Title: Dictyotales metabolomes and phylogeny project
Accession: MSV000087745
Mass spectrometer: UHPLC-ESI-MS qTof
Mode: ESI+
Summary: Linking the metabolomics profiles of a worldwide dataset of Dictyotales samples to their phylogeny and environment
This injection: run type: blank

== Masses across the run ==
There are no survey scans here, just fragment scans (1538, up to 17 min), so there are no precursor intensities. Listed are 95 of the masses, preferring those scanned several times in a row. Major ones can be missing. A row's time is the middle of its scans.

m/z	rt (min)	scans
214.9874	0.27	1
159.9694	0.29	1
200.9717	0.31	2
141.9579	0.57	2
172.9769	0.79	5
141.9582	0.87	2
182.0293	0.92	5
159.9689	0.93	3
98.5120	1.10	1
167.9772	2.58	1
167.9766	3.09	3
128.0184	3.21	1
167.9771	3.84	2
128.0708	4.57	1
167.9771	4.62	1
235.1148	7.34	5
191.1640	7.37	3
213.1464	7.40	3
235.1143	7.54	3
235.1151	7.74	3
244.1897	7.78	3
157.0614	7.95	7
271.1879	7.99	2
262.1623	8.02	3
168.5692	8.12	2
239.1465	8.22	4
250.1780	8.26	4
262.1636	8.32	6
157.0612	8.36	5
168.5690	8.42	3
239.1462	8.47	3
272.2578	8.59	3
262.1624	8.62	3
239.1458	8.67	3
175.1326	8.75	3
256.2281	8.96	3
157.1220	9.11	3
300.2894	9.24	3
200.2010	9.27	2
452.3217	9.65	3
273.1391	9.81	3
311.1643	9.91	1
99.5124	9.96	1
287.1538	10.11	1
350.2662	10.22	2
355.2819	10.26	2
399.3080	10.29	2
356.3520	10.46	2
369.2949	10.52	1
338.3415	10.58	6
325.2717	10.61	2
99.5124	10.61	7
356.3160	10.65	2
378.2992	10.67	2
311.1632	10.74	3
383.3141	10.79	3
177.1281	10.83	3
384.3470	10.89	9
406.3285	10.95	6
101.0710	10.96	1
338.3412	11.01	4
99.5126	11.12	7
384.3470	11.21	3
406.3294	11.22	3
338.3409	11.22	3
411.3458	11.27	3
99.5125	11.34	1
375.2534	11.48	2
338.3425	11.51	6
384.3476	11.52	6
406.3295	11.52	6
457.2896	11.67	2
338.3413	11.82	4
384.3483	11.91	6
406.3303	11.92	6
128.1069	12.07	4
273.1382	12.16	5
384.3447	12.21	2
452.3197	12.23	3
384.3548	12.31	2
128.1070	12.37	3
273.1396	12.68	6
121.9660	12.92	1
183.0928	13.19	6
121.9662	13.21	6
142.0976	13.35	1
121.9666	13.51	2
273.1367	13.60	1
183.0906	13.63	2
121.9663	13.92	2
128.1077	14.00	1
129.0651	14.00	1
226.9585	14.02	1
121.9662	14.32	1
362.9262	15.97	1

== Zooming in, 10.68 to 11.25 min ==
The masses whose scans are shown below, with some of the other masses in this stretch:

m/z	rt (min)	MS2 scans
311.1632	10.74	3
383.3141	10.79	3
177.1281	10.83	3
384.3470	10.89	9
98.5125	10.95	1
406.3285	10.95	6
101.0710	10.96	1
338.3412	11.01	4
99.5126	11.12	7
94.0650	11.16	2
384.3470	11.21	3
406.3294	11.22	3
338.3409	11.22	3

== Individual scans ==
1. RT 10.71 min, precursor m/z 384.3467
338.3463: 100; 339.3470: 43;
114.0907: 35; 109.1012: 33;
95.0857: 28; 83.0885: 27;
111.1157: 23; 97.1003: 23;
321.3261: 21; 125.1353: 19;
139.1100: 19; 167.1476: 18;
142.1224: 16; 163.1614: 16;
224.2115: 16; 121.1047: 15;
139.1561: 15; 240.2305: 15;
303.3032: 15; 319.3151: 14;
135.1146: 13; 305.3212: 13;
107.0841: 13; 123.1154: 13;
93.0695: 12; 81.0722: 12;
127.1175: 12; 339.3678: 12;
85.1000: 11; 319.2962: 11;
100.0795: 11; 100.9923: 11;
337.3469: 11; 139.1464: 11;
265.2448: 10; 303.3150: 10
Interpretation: Ion formula C23H46NO3+; adduct and structure open.

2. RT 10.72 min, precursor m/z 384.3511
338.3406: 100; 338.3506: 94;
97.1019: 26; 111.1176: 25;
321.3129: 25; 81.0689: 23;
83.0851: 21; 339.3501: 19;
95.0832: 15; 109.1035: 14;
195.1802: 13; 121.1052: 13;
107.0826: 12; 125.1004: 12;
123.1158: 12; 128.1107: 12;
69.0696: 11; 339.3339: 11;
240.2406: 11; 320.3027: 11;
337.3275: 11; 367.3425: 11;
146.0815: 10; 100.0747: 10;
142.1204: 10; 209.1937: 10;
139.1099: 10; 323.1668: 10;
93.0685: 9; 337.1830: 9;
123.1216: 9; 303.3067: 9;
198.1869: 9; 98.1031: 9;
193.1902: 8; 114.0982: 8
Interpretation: Unknown.

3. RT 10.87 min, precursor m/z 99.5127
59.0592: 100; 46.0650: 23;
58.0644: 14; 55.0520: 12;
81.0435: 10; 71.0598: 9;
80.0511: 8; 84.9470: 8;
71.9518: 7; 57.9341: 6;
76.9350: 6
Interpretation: Unknown.

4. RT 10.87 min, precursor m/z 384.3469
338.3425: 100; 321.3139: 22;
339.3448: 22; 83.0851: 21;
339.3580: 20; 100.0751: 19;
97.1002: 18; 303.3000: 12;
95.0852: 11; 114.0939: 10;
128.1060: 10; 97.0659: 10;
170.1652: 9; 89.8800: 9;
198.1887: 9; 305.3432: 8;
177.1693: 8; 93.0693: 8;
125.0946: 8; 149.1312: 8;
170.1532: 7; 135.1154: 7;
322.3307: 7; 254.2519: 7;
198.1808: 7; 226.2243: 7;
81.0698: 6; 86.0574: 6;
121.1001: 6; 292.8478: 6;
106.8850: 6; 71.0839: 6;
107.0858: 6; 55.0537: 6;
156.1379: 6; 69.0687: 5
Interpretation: Ion formula C23H46NO3+; adduct and structure open.
Fragment ions: 338.3425 C22H44NO+; 321.3139 C22H41O+; 170.1532 C10H20NO+; 156.1379 C9H18NO+; 128.1060 C7H14NO+; 107.0858 C8H11+; 100.0751 C5H10NO+; 97.1002 C7H13+; 95.0852 C7H11+; 93.0693 C7H9+; 83.0851 C6H11+; 81.0698 C6H9+; 55.0537 C4H7+

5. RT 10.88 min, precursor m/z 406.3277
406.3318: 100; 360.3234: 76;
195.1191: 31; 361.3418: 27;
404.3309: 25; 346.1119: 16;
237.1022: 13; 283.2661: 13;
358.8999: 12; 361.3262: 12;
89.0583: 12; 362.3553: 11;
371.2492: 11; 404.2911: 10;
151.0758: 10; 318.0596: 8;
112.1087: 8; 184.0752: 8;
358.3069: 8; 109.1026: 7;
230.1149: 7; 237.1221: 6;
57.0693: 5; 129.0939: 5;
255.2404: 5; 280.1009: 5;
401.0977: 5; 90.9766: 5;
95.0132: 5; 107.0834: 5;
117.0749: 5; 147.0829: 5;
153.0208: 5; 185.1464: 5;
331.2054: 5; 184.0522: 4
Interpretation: Ion formula C23H45NNaO3+; adduct and structure open. This ion alone may not settle the call.

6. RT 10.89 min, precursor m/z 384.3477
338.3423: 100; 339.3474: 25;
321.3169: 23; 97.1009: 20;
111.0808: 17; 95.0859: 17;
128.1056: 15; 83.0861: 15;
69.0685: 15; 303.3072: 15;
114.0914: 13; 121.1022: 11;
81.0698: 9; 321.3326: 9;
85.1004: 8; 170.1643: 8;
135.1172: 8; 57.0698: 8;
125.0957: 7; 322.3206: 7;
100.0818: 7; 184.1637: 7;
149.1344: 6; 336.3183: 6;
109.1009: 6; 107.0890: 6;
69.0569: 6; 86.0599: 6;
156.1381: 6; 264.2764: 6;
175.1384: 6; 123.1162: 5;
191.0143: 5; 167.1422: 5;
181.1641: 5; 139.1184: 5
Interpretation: Ion C23H46NO3+, likely [M+H]+ of C23H45NO3; structure open.
Fragment ions: 338.3423 C22H44NO+; 321.3169 C22H41O+; 167.1422 C11H19O+; 156.1381 C9H18NO+; 135.1172 C10H15+; 125.0957 C8H13O+; 123.1162 C9H15+; 114.0914 C6H12NO+; 111.0808 C7H11O+; 109.1009 C8H13+; 97.1009 C7H13+; 95.0859 C7H11+; 86.0599 C4H8NO+; 85.1004 C6H13+; 83.0861 C6H11+; 81.0698 C6H9+; 57.0698 C4H9+

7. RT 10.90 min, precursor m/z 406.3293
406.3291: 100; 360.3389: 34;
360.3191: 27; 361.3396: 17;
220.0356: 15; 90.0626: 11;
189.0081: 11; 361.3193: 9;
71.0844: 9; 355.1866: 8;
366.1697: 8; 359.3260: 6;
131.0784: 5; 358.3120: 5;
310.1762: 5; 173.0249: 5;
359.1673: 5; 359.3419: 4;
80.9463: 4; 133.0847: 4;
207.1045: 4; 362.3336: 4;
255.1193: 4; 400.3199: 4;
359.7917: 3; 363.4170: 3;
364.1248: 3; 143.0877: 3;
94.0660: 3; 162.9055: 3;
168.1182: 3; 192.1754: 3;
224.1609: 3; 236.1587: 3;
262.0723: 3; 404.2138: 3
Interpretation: Elutes with scan 6, and together they fit one molecule, C23H45NO3, as [M+H]+ there and [M+Na]+ here. Going by this scan only: Ion formula probably C25H44NO3+. This scan alone may not settle the call.

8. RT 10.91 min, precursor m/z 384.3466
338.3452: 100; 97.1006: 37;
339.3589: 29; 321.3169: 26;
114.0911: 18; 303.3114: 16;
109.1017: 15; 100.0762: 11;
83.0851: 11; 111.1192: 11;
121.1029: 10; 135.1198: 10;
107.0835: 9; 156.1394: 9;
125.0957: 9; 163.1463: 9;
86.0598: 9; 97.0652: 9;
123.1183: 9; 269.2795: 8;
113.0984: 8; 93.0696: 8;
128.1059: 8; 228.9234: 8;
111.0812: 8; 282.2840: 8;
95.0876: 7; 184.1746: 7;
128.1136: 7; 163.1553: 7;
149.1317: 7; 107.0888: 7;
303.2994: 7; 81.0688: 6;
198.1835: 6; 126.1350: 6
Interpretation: Ion formula C23H46NO3+; adduct and structure open.

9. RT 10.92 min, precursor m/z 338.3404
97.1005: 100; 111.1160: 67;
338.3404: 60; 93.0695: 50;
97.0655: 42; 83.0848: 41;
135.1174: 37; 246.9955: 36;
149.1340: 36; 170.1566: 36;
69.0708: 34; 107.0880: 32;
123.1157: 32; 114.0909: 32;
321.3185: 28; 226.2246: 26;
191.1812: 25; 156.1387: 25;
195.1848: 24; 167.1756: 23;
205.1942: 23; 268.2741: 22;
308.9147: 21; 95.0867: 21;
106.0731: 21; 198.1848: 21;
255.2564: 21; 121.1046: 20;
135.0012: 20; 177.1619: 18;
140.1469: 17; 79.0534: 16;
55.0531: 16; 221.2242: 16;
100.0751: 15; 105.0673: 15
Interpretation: Tentatively the lipid FA 22:1 amide (C22H43NO, [M+H]+).

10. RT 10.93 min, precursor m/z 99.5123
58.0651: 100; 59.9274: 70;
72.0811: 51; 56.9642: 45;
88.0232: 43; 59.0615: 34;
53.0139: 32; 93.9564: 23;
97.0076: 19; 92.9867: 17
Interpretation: No confident match or formula.

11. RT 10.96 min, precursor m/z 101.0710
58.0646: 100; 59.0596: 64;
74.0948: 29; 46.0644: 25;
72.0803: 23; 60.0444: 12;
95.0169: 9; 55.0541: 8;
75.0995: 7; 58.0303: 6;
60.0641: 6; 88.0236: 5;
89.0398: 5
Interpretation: Ion C4H9N2O+, likely [M+H]+ of C4H8N2O; structure open.
Fragment ions: 60.0444 C2H6NO+; 59.0596 C2H7N2+; 58.0646 C3H8N+; 46.0644 C2H8N+

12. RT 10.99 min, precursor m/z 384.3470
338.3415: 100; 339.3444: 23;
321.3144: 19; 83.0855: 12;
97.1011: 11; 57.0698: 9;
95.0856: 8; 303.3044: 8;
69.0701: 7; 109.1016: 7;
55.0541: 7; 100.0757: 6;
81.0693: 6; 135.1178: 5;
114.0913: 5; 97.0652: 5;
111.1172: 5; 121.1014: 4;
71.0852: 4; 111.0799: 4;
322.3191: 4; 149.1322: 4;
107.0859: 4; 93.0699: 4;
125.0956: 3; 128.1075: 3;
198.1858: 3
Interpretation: Ion C23H46NO3+, likely [M+H]+ of C23H45NO3; structure open. Likely class: Fatty Acyls.
Fragment ions: 338.3415 C22H44NO+; 321.3144 C22H41O+; 303.3044 C22H39+; 149.1322 C11H17+; 135.1178 C10H15+; 121.1014 C9H13+; 114.0913 C6H12NO+; 111.1172 C8H15+; 111.0799 C7H11O+; 109.1016 C8H13+; 100.0757 C5H10NO+; 97.1011 C7H13+; 97.0652 C6H9O+; 95.0856 C7H11+; 83.0855 C6H11+; 81.0693 C6H9+; 71.0852 C5H11+; 69.0701 C5H9+; 57.0698 C4H9+; 55.0541 C4H7+

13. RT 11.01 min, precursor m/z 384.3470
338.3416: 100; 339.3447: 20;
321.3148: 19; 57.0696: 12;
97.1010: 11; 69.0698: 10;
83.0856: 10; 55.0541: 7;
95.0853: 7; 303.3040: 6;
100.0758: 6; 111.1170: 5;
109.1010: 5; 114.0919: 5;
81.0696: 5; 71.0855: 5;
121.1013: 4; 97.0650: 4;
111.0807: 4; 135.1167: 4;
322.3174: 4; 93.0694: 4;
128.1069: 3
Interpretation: Ion C23H46NO3+, likely [M+H]+ of C23H45NO3; structure open. Likely class: Fatty Acyls.
Fragment ions: 338.3416 C22H44NO+; 321.3148 C22H41O+; 303.3040 C22H39+; 121.1013 C9H13+; 114.0919 C6H12NO+; 111.1170 C8H15+; 109.1010 C8H13+; 100.0758 C5H10NO+; 97.1010 C7H13+; 97.0650 C6H9O+; 95.0853 C7H11+; 83.0856 C6H11+; 81.0696 C6H9+; 71.0855 C5H11+; 69.0698 C5H9+; 57.0696 C4H9+; 55.0541 C4H7+

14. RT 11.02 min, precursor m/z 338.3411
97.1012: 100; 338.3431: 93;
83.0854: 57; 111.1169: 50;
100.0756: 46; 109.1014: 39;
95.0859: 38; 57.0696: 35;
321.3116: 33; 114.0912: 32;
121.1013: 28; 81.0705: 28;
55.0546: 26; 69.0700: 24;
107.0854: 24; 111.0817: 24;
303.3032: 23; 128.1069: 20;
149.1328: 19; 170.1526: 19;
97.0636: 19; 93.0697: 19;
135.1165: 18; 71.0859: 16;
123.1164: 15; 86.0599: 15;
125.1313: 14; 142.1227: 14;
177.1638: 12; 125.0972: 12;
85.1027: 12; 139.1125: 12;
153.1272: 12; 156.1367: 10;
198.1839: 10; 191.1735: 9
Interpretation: Ion formula C22H44NO+; adduct and structure open. Likely class: Fatty Acyls.
Fragment ions: 338.3431 C22H44NO+ precursor; 303.3032 C22H39+; 177.1638 C13H21+; 153.1272 C10H17O+; 149.1328 C11H17+; 142.1227 C8H16NO+; 139.1125 C9H15O+; 135.1165 C10H15+; 128.1069 C7H14NO+; 123.1164 C9H15+; 121.1013 C9H13+; 114.0912 C6H12NO+; 111.1169 C8H15+; 109.1014 C8H13+; 107.0854 C8H11+; 100.0756 C5H10NO+; 97.1012 C7H13+; 95.0859 C7H11+; 93.0697 C7H9+; 86.0599 C4H8NO+; 83.0854 C6H11+; 81.0705 C6H9+; 71.0859 C5H11+; 69.0700 C5H9+; 57.0696 C4H9+; 55.0546 C4H7+

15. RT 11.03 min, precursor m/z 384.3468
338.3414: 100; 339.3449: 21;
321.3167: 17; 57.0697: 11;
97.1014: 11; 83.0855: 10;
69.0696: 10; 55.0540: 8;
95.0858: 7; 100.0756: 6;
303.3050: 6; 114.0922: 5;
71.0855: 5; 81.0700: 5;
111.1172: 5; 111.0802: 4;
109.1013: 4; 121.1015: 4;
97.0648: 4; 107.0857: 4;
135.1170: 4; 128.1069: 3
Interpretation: Ion C23H46NO3+, likely [M+H]+ of C23H45NO3; structure open. Likely class: Fatty Acyls.
Fragment ions: 338.3414 C22H44NO+; 321.3167 C22H41O+; 303.3050 C22H39+; 121.1015 C9H13+; 114.0922 C6H12NO+; 111.1172 C8H15+; 111.0802 C7H11O+; 109.1013 C8H13+; 100.0756 C5H10NO+; 97.1014 C7H13+; 95.0858 C7H11+; 83.0855 C6H11+; 81.0700 C6H9+; 71.0855 C5H11+; 69.0696 C5H9+; 57.0697 C4H9+; 55.0540 C4H7+

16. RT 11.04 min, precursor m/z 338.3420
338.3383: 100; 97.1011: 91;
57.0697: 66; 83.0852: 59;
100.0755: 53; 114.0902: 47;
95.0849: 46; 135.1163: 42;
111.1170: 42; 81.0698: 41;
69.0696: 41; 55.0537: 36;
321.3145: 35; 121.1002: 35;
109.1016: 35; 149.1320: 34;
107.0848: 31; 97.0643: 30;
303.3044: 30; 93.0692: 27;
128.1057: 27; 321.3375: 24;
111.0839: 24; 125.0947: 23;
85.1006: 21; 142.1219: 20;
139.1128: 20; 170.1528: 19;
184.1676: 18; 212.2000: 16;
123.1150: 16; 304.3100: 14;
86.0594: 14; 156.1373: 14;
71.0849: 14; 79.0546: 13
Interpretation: [M+H]+ of FA 22:1 amide, C22H43NO; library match, given at the level the spectrum supports. The chain is known only by its carbons and double bonds.
Fragment ions: 338.3383 C22H44NO+ precursor; 321.3145 C22H41O+; 303.3044 C22H39+; 212.2000 C13H26NO+; 156.1373 C9H18NO+; 149.1320 C11H17+; 142.1219 C8H16NO+; 135.1163 C10H15+; 121.1002 C9H13+; 111.1170 C8H15+; 109.1016 C8H13+; 107.0848 C8H11+; 100.0755 C5H10NO+; 97.1011 C7H13+; 97.0643 C6H9O+; 95.0849 C7H11+; 93.0692 C7H9+; 86.0594 C4H8NO+; 85.1006 C6H13+; 83.0852 C6H11+; 81.0698 C6H9+; 71.0849 C5H11+; 69.0696 C5H9+; 57.0697 C4H9+; 55.0537 C4H7+

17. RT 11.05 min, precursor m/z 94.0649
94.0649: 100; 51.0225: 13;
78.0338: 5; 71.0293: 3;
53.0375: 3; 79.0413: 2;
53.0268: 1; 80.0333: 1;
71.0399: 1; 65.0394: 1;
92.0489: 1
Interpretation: Ion C6H8N+, likely [M+H]+ of C6H7N; structure open.
Possible structures (probability): 2-Methylpyridine, Cc1ccccn1 as [M+H]+, p=0.45; N-Methylpyridinium, C[n+]1ccccc1 as [M]+, p=0.07; 4-Methylpyridine, Cc1ccncc1 as [M+H]+, p=0.05; 3-Methylpyridine, Cc1cccnc1 as [M+H]+, p=0.04; something else, p=0.39
Fragment ions: 94.0649 C6H8N+ precursor; 79.0413 C5H5N+•; 78.0338 C5H4N+; 65.0394 C5H5+; 51.0225 C4H3+

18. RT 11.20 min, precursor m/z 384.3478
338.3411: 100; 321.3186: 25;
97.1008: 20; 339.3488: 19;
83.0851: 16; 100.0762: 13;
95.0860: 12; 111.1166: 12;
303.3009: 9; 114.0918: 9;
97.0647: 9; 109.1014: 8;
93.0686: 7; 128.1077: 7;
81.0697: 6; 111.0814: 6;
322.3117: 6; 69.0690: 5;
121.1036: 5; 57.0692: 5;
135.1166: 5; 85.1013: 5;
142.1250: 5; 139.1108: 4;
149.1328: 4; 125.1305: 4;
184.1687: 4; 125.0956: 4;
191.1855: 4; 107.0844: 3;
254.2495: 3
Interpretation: Ion C23H46NO3+, likely [M+H]+ of C23H45NO3; structure open.
Fragment ions: 338.3411 C22H44NO+; 322.3117 C21H40NO+; 149.1328 C11H17+; 139.1108 C9H15O+; 135.1166 C10H15+; 128.1077 C7H14NO+; 114.0918 C6H12NO+; 111.1166 C8H15+; 111.0814 C7H11O+; 109.1014 C8H13+; 100.0762 C5H10NO+; 97.1008 C7H13+; 97.0647 C6H9O+; 95.0860 C7H11+; 85.1013 C6H13+; 83.0851 C6H11+; 81.0697 C6H9+; 69.0690 C5H9+; 57.0692 C4H9+

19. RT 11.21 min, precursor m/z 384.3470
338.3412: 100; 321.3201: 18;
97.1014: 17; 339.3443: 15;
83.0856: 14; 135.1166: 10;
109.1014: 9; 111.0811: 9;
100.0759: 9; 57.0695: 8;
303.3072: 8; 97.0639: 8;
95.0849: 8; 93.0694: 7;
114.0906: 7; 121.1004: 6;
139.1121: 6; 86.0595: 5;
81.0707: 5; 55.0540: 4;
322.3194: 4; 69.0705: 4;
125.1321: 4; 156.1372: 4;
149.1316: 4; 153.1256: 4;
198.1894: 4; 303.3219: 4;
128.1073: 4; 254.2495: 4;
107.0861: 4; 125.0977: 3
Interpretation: Ion C23H46NO3+, likely [M+H]+ of C23H45NO3; structure open.
Fragment ions: 338.3412 C22H44NO+; 139.1121 C9H15O+; 135.1166 C10H15+; 125.1321 C9H17+; 121.1004 C9H13+; 114.0906 C6H12NO+; 111.0811 C7H11O+; 109.1014 C8H13+; 100.0759 C5H10NO+; 97.1014 C7H13+; 97.0639 C6H9O+; 95.0849 C7H11+; 93.0694 C7H9+; 86.0595 C4H8NO+; 83.0856 C6H11+; 81.0707 C6H9+; 69.0705 C5H9+; 57.0695 C4H9+; 55.0540 C4H7+

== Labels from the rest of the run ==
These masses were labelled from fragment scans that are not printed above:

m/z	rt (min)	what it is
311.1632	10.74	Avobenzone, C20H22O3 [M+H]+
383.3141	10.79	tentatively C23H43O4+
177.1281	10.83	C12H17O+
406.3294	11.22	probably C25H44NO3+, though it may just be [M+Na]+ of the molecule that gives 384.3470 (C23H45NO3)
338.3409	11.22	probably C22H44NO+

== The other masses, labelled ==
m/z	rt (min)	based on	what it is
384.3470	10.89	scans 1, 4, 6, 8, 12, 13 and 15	probably C23H45NO3 [M+H]+
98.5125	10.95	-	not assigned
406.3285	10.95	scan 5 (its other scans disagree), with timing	probably [M+Na]+ of the molecule that gives 384.3470 (C23H45NO3)
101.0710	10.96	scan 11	probably C4H8N2O [M+H]+
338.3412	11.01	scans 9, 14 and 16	putatively FA 22:1 amide, C22H43NO [M+H]+, usually a lab contaminant
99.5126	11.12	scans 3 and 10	not assigned
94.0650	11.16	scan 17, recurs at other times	probably C6H7N [M+H]+ (perhaps background, or a peak's tail)
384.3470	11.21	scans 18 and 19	probably C23H45NO3 [M+H]+

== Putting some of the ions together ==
- At 10.89 min, 2 masses probably come from one molecule, C23H45NO3: 384.3470 [M+H]+ and 406.3285 [M+Na]+.